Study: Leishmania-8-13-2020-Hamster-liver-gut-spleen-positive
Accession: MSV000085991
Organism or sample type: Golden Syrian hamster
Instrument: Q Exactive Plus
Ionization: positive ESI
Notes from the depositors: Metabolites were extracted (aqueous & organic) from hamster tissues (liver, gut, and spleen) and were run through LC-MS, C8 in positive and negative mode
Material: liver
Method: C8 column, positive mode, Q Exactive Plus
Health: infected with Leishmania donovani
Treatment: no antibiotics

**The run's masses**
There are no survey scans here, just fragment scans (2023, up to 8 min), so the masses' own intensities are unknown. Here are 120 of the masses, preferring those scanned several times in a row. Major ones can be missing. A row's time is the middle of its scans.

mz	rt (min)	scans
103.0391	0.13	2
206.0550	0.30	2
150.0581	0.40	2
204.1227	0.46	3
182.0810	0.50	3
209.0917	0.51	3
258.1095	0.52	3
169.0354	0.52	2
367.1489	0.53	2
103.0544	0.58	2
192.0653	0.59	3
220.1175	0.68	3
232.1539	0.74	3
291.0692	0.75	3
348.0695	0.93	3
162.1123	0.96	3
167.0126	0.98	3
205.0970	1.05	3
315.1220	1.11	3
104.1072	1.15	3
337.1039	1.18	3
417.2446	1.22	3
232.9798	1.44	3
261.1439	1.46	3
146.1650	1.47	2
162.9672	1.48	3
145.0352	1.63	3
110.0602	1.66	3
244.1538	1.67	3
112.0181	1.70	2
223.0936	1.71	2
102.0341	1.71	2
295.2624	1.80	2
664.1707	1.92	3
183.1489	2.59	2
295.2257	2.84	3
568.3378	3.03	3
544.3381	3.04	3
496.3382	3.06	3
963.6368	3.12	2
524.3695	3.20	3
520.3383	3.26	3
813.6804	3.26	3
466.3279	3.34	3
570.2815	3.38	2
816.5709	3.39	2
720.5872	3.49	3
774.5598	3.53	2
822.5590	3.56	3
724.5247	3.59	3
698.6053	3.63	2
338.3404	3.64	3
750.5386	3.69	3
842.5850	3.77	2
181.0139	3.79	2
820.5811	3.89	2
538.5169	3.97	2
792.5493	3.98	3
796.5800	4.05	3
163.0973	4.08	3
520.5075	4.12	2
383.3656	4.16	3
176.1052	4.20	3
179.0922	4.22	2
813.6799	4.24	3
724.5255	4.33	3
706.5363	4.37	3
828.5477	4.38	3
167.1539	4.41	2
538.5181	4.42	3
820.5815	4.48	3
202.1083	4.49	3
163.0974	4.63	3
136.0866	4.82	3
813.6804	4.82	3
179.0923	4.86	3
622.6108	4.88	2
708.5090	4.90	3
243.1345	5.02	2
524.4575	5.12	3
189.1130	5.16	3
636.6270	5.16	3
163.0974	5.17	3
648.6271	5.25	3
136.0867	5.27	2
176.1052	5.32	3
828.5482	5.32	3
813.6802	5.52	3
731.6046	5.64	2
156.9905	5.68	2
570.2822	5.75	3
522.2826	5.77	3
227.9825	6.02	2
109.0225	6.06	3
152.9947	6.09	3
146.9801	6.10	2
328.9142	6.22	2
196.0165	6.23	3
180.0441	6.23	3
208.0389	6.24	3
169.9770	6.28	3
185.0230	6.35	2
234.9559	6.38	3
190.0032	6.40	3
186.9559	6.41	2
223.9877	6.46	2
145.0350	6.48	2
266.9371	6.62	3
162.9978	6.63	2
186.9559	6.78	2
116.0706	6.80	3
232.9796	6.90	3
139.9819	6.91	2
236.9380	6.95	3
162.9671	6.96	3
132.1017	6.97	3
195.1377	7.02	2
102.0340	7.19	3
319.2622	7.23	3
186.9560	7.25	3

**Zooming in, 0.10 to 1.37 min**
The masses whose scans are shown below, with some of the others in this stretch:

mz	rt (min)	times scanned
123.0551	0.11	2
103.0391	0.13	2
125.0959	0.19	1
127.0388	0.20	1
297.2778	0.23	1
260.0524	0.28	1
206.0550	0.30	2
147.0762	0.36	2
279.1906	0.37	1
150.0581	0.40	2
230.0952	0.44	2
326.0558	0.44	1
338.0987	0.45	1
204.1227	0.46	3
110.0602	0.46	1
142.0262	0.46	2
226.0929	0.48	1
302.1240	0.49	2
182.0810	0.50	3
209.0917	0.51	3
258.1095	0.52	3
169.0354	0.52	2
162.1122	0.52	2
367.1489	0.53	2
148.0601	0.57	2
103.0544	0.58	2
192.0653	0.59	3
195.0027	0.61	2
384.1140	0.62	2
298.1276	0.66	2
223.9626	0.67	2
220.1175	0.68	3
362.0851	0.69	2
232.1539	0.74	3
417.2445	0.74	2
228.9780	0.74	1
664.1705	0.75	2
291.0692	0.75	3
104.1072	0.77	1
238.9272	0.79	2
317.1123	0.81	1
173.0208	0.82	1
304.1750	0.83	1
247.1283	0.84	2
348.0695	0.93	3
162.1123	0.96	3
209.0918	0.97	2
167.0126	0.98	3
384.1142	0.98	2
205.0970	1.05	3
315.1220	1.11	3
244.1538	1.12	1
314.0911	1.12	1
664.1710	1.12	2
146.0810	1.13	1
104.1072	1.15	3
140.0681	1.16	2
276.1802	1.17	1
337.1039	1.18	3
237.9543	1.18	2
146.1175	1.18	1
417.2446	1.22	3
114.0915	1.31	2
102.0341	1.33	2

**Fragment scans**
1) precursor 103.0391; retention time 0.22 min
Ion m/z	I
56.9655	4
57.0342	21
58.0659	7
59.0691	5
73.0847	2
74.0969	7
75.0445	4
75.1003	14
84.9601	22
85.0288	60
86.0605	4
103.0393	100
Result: Ion formula probably C4H7O3+. Possibly formed in the source. Estimated probability 0.58.
Assigned peaks:
  103.0393 C4H7O3+ precursor
  85.0288 C4H5O2+
  75.0445 C3H7O2+
  57.0342 C3H5O+

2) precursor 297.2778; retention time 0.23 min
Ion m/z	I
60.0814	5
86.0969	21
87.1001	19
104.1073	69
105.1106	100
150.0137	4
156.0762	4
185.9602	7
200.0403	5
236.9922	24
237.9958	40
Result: Low-mass fragments fit 86.0969 C5H12N+. Commonly read as 86.0969 (leucine or isoleucine immonium), though other structures fit. No confident formula. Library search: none.

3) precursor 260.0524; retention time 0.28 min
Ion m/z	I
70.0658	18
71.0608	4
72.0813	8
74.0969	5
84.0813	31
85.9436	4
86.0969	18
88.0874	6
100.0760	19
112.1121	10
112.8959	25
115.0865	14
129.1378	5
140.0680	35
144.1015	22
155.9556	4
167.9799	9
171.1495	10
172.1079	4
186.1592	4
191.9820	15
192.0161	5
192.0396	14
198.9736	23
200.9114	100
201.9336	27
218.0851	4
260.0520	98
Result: Low-mass fragments fit 115.0865 C5H11N2O+, 100.0760 C5H10NO+, 74.0969 C4H12N+, 72.0813 C4H10N+, 70.0658 C4H8N+. Commonly read as 70.0658 (proline immonium), though other structures fit. No confident formula. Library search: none.

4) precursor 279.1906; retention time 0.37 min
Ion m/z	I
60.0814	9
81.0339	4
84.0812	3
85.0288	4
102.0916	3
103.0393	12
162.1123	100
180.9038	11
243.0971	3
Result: Ion formula probably C12H27N2O5+. Another ion of the same compound would help confirm this. Estimated probability 0.62.
Assigned peaks:
  162.1123 C7H16NO3+
  103.0393 C4H7O3+
  81.0339 C5H5O+
  60.0814 C3H10N+

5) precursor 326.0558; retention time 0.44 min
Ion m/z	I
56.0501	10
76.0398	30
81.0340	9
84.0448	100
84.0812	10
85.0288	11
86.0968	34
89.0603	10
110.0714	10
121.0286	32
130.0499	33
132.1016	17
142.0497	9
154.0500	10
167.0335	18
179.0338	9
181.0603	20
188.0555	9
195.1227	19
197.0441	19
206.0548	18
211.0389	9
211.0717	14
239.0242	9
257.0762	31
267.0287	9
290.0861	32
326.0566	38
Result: Low-mass fragments fit 142.0497 C6H8NO3+, 130.0499 C5H8NO3+, 110.0714 C5H8N3+, 89.0603 C4H9O2+, 86.0968 C5H12N+, 85.0288 C4H5O2+, 84.0812 C5H10N+, 84.0448 C4H6NO+, 81.0340 C5H5O+, 76.0398 C2H6NO2+, 56.0501 C3H6N+. Commonly read as 86.0968 (leucine or isoleucine immonium), 84.0448 (glutamate or glutamine fragment), though other structures fit. No confident formula. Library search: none.

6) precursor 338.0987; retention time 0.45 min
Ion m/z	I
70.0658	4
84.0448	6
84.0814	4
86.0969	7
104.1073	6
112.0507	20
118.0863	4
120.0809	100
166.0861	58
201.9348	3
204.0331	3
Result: Low-mass fragments fit 120.0809 C8H10N+, 112.0507 C4H6N3O+, 104.1073 C5H14NO+, 86.0969 C5H12N+, 84.0448 C4H6NO+. Commonly read as 120.0809 (phenylalanine immonium), though other structures fit. No confident formula. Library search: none.

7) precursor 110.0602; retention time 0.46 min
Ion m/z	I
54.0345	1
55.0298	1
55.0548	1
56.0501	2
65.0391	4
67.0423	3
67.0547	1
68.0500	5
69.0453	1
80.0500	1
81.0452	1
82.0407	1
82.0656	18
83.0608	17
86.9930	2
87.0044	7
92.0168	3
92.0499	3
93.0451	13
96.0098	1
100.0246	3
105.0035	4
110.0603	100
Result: Ion formula C6H8NO+; adduct and structure open.

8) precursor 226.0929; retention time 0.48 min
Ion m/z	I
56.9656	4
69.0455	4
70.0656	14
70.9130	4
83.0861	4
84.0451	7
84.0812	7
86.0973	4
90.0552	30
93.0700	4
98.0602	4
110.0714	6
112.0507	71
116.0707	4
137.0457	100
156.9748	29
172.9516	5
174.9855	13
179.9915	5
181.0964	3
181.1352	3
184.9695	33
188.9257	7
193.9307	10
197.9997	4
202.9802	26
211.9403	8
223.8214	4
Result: Ion formula probably C8H12N5O3+. Estimated probability 0.56.
Assigned peaks:
  137.0457 C5H5N4O+
  112.0507 C4H6N3O+
  110.0714 C5H8N3+
  90.0552 C3H8NO2+
  84.0812 C5H10N+
  84.0451 C4H6NO+
  70.0656 C4H8N+

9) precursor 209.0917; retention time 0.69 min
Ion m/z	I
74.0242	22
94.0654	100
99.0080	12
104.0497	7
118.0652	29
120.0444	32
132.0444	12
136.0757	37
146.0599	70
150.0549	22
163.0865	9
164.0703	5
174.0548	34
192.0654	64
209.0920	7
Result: Level 2: Kynurenine | C10H12N2O3 | [M+H]+ | Nc1ccccc1C(=O)CC(N)C(=O)O. Compound class: Organic oxygen compounds > Organooxygen compounds.
Assigned peaks:
  209.0920 C10H13N2O3+ precursor
  192.0654 C10H10NO3+
  174.0548 C10H8NO2+
  164.0703 C9H10NO2+
  163.0865 C9H11N2O+
  150.0549 C8H8NO2+
  146.0599 C9H8NO+
  136.0757 C8H10NO+
  132.0444 C8H6NO+
  120.0444 C7H6NO+
  118.0652 C8H8N+
  104.0497 C7H6N+
  99.0080 C4H3O3+
  94.0654 C6H8N+
  74.0242 C2H4NO2+

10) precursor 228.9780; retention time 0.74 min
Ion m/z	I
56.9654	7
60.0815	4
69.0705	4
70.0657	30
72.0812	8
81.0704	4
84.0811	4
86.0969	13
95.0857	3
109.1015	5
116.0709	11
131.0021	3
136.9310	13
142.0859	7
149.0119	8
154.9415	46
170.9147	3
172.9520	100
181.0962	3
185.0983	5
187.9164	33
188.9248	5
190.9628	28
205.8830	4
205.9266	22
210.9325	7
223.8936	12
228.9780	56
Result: Reads as inorganic or metal-containing ion. Estimated probability 0.80.

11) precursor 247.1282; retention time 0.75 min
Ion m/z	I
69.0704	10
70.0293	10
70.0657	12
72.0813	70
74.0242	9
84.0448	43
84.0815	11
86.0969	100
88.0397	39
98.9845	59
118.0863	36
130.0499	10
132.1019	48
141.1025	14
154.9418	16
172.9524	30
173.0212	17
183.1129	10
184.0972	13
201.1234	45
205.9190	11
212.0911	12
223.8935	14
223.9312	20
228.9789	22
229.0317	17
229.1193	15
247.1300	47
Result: Ion formula C10H19N2O5+; adduct and structure open. Estimated probability 1.00. Class: Carboxylic acids and derivatives.
Assigned peaks:
  247.1300 C10H19N2O5+ precursor
  229.1193 C10H17N2O4+
  212.0911 C10H14NO4+
  201.1234 C9H17N2O3+
  184.0972 C9H14NO3+
  183.1129 C9H15N2O2+
  141.1025 C7H13N2O+
  132.1019 C6H14NO2+
  130.0499 C5H8NO3+
  118.0863 C5H12NO2+
  88.0397 C3H6NO2+
  86.0969 C5H12N+
  84.0815 C5H10N+
  84.0448 C4H6NO+
  74.0242 C2H4NO2+
  72.0813 C4H10N+
  70.0657 C4H8N+
  70.0293 C3H4NO+
  69.0704 C5H9+
Chance of each structure for C10H18N2O5 [M+H]+:
  gamma-glutamylvaline, CC(C)C(NC(=O)CCC(N)C(=O)O)C(=O)O: 15%
  aspartylleucine, CC(C)CC(NC(=O)C(N)CC(=O)O)C(=O)O: 9%
  Asp-Ile, CCC(C)C(NC(=O)C(N)CC(=O)O)C(=O)O: 7%
  other: 69%

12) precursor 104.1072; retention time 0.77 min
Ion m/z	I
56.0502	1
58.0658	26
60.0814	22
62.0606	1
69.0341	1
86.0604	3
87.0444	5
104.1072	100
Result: C5H14NO, seen as [M]+; assigned to Choline, C[N+](C)(C)CCO. Estimated probability 0.93. Class: Organonitrogen compounds.
Assigned peaks:
  104.1072 C5H14NO+ precursor
  62.0606 C2H8NO+
  60.0814 C3H10N+ protonated trimethylamine
  58.0658 C3H8N+ dimethyliminium
  56.0502 C3H6N+
Chance of each structure for C5H14NO [M]+:
  Choline, C[N+](C)(C)CCO: 93%
  other: 7%

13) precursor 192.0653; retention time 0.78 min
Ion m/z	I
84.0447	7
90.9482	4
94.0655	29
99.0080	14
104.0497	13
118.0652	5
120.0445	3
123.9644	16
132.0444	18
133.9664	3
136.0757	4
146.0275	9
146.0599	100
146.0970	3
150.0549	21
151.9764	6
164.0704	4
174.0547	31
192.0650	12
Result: Comes out with scan 9, and together they fit one molecule, C10H12N2O3, as [M+H]+ there and [M+H-NH3]+ here. That would make the ion C10H10NO3+.
Assigned peaks:
  192.0650 C10H10NO3+ precursor
  174.0547 C10H8NO2+
  150.0549 C8H8NO2+
  146.0599 C9H8NO+
  132.0444 C8H6NO+
  118.0652 C8H8N+
  104.0497 C7H6N+
  99.0080 C4H3O3+
  94.0655 C6H8N+
  84.0447 C4H6NO+

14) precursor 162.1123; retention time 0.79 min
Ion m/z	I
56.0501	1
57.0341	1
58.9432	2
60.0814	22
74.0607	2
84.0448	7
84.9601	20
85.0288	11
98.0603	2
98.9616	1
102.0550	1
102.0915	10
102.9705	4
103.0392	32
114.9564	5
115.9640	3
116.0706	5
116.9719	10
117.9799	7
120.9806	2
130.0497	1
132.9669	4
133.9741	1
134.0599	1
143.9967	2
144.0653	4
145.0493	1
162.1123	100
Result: Ion formula C7H16NO3+; adduct and structure open. Estimated probability 1.00. Class: Organonitrogen compounds.
Assigned peaks:
  162.1123 C7H16NO3+ precursor
  116.0706 C5H10NO2+
  103.0392 C4H7O3+
  102.0915 C5H12NO+
  98.0603 C5H8NO+
  85.0288 C4H5O2+
  84.0448 C4H6NO+
  74.0607 C3H8NO+
  60.0814 C3H10N+
  56.0501 C3H6N+

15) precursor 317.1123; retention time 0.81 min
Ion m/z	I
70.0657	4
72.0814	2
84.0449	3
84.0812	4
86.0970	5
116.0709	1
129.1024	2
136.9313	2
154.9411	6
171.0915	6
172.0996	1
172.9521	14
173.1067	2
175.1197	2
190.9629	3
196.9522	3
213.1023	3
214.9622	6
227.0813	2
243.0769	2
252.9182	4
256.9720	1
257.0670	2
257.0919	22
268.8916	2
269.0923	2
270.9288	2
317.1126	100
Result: Mass differences fit C2H4O2 to 257.0919. Low-mass fragments fit 171.0915 C11H11N2+, 116.0709 C5H10NO2+, 86.0970 C5H12N+, 84.0812 C5H10N+, 84.0449 C4H6NO+, 72.0814 C4H10N+, 70.0657 C4H8N+. Commonly read as 86.0970 (leucine or isoleucine immonium), 84.0812 (lysine or pipecolate immonium), 70.0657 (proline immonium), though other structures fit. No confident formula. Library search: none.

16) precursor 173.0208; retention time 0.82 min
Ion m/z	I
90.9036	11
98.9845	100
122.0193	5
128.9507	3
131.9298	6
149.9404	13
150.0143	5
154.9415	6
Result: Ion C3H10O6P+, likely [M+H]+ of C3H9O6P; structure open. Estimated probability 0.95.
Assigned peaks:
  98.9845 H4O4P+
Chance of each structure for C3H9O6P [M+H]+:
  Glycerol 3-phosphate, O=P(O)(O)OCC(O)CO: 35%
  Glycerol 2-phosphate, O=P(O)(O)OC(CO)CO: 17%
  1,2-dihydroxypropyl dihydrogen phosphate, CC(O)C(O)OP(=O)(O)O: 4%
  1,1-dihydroxypropan-2-yl dihydrogen phosphate, CC(OP(=O)(O)O)C(O)O: 4%
  other: 40%

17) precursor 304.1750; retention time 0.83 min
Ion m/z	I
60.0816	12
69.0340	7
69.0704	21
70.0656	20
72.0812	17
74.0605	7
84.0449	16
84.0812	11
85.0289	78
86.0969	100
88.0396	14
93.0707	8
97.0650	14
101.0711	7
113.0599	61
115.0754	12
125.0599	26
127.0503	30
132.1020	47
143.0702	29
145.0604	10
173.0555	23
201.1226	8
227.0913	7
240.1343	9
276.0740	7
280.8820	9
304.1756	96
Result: Fragments are those of a acylcarnitine. Mass fits CAR 7:1;O2, C14H25NO6, as [M+H]+. Only the carbons, unsaturation and extra oxygens of the chain are known.
Assigned peaks:
  304.1756 C14H26NO6+ precursor
  227.0913 C11H15O5+
  143.0702 C7H11O3+
  132.1020 C6H14NO2+
  125.0599 C7H9O2+
  115.0754 C6H11O2+
  113.0599 C6H9O2+
  97.0650 C6H9O+
  93.0707 C7H9+
  88.0396 C3H6NO2+
  86.0969 C5H12N+
  85.0289 C4H5O2+
  84.0812 C5H10N+
  84.0449 C4H6NO+
  74.0605 C3H8NO+
  72.0812 C4H10N+
  70.0656 C4H8N+
  69.0704 C5H9+
  69.0340 C4H5O+
  60.0816 C3H10N+

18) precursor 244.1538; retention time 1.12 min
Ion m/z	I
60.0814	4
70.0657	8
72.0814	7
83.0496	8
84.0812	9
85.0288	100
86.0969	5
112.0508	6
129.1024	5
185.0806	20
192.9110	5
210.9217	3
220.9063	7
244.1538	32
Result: acylcarnitine; CAR 5:1; C12H21NO4; [M+H]+. Double-bond position and branching are not determined.
Assigned peaks:
  244.1538 C12H22NO4+ precursor
  185.0806 C9H13O4+
  86.0969 C5H12N+
  85.0288 C4H5O2+
  84.0812 C5H10N+
  83.0496 C5H7O+
  72.0814 C4H10N+
  70.0657 C4H8N+
  60.0814 C3H10N+

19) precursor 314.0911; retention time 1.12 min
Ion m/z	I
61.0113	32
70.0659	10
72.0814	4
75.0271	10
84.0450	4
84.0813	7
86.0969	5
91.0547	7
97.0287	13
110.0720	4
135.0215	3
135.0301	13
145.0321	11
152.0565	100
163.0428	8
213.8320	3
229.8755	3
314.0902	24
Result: [M+H]+ of C11H15N5O4S; best candidate, uncertain: CSCC1OC(n2cnc3c(=O)[nH]c(N)nc32)C(O)C1O. Estimated probability 0.51. Class: 5'-deoxyribonucleosides.
Assigned peaks:
  314.0902 C11H16N5O4S+ precursor
  163.0428 C6H11O3S+
  152.0565 C5H6N5O+
  145.0321 C6H9O2S+
  135.0301 C5H3N4O+
  97.0287 C5H5O2+
  91.0547 C7H7+
  86.0969 C5H12N+
  84.0813 C5H10N+
  75.0271 C3H7S+
  70.0659 C4H8N+
  61.0113 C2H5S+
Chance of each structure for C11H15N5O4S [M+H]+:
  CSCC1OC(n2cnc3c(=O)[nH]c(N)nc32)C(O)C1O: 51%
  CSCC1OC(n2c(=O)[nH]c3c(N)ncnc32)C(O)C1O: 4%
  other: 45%

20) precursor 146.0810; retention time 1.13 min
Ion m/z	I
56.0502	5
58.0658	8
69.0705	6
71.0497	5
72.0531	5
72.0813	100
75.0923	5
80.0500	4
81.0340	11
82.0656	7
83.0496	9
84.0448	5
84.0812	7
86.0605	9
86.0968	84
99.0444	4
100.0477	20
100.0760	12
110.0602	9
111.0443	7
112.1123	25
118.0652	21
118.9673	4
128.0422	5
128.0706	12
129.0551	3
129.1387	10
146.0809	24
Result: Ion formula probably C6H12NO3+. Estimated probability 0.75.
Assigned peaks:
  146.0809 C6H12NO3+ precursor
  128.0706 C6H10NO2+
  111.0443 C6H7O2+
  110.0602 C6H8NO+
  100.0760 C5H10NO+
  99.0444 C5H7O2+
  86.0605 C4H8NO+
  84.0812 C5H10N+
  84.0448 C4H6NO+
  83.0496 C5H7O+
  82.0656 C5H8N+
  81.0340 C5H5O+
  72.0813 C4H10N+
  71.0497 C4H7O+
  69.0705 C5H9+
  58.0658 C3H8N+
  56.0502 C3H6N+

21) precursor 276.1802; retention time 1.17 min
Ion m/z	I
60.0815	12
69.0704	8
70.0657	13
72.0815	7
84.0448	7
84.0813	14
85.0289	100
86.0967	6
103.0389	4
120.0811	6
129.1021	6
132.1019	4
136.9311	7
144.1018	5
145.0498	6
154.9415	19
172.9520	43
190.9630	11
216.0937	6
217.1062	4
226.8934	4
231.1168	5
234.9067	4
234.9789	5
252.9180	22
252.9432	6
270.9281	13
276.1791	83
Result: acylcarnitine; CAR 6:0;O; C13H25NO5; [M+H]+.
Assigned peaks:
  276.1791 C13H26NO5+ precursor
  145.0498 C6H9O4+
  144.1018 C7H14NO2+
  120.0811 C8H10N+
  86.0967 C5H12N+
  85.0289 C4H5O2+
  84.0813 C5H10N+
  84.0448 C4H6NO+
  72.0815 C4H10N+
  70.0657 C4H8N+
  69.0704 C5H9+
  60.0815 C3H10N+

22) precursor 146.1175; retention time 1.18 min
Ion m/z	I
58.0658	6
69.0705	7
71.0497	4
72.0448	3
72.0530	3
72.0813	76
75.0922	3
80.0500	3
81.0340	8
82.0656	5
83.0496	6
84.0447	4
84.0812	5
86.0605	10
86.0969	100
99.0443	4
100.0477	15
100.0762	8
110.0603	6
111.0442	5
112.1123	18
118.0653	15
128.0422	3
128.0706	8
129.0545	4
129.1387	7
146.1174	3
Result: Ion formula C7H16NO2+; adduct and structure open. Estimated probability 1.00. Class: Carboxylic acids and derivatives.
Assigned peaks:
  146.1174 C7H16NO2+ precursor
  100.0762 C5H10NO+
  86.0969 C5H12N+
  86.0605 C4H8NO+
  84.0812 C5H10N+
  83.0496 C5H7O+
  82.0656 C5H8N+
  72.0813 C4H10N+
  69.0705 C5H9+
  58.0658 C3H8N+

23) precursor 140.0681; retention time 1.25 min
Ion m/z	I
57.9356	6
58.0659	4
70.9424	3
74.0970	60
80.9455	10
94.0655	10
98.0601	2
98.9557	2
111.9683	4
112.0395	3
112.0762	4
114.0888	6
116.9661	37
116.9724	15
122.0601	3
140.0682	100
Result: Reads as inorganic or metal-containing ion. This scan alone may not settle the call. Estimated probability 0.78.

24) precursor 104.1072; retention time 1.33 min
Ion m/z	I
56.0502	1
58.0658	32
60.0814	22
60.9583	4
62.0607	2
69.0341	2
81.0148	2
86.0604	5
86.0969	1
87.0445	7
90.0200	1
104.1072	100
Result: Ion formula C5H14NO+; adduct and structure open. Estimated probability 0.98. Class: Organonitrogen compounds.
Assigned peaks:
  104.1072 C5H14NO+ precursor
  62.0607 C2H8NO+
  60.0814 C3H10N+
  58.0658 C3H8N+

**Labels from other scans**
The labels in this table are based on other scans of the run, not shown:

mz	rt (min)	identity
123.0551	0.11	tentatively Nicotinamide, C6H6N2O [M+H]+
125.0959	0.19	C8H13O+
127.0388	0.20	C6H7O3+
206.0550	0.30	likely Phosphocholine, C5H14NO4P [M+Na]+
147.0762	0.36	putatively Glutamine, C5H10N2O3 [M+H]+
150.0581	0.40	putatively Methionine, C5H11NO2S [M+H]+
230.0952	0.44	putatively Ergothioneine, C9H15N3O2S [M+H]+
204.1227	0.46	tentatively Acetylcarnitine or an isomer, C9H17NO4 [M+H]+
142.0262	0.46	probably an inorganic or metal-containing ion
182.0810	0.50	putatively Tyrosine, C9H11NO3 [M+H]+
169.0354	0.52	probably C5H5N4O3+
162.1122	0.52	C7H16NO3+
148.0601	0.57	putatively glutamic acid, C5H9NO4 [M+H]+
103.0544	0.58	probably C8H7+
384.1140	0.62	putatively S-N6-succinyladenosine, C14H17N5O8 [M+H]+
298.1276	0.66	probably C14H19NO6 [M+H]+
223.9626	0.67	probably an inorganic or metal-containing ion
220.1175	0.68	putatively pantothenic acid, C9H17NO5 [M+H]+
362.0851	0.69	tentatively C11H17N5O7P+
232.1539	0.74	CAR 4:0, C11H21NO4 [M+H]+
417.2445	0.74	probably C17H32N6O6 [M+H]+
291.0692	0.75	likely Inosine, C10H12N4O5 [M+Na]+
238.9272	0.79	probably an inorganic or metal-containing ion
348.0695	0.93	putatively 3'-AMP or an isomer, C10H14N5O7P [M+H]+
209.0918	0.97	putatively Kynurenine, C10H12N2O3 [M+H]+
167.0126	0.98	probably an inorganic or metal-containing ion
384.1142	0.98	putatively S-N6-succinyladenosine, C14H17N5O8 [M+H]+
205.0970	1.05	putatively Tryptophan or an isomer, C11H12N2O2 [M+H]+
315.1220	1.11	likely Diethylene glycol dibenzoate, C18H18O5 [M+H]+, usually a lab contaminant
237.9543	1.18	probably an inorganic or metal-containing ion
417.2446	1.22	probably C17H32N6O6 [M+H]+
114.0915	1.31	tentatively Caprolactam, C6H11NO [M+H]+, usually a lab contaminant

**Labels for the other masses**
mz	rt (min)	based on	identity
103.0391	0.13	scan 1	tentatively C4H7O3+
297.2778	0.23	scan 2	not assigned
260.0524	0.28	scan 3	not assigned
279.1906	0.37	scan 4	tentatively C12H27N2O5+
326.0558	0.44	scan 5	not assigned
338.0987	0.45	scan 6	not assigned
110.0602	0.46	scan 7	probably C6H8NO+
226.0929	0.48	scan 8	tentatively C8H12N5O3+
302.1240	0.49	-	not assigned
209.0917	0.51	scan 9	putatively Kynurenine, C10H12N2O3 [M+H]+
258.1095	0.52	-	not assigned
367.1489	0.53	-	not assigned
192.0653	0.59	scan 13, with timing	probably [M+H-NH3]+ of the molecule that gives 209.0917 (putatively Kynurenine)
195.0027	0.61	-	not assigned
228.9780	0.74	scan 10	probably an inorganic or metal-containing ion
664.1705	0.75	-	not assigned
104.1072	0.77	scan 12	Choline, C5H14NO [M]+
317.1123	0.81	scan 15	not assigned
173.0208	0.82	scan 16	probably C3H9O6P [M+H]+
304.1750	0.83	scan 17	CAR 7:1;O2, C14H25NO6 [M+H]+
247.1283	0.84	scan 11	C10H19N2O5+
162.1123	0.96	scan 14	C7H16NO3+
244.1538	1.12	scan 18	CAR 5:1, C12H21NO4 [M+H]+
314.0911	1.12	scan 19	tentatively CSCC1OC(n2cnc3c(=O)[nH]c(N)nc32)C(O)C1O, C11H15N5O4S [M+H]+
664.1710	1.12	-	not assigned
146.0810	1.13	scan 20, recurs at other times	tentatively C6H12NO3+ (perhaps background, or a peak's tail)
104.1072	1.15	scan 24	C5H14NO+
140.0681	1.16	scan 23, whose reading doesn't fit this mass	not assigned
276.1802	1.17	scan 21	CAR 6:0;O, C13H25NO5 [M+H]+
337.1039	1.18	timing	probably [M+Na]+ of the molecule that gives 315.1220 (likely Diethylene glycol dibenzoate), usually a lab contaminant
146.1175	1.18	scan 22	C7H16NO2+
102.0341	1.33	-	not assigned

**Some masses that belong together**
- At 0.51 min, 2 masses probably come from one molecule, putatively Kynurenine (C10H12N2O3): 209.0917 [M+H]+ and 192.0653 [M+H-NH3]+.
- At 1.11 min, 2 masses probably come from one molecule, likely Diethylene glycol dibenzoate (C18H18O5), usually a lab contaminant: 315.1220 [M+H]+ and 337.1039 [M+Na]+.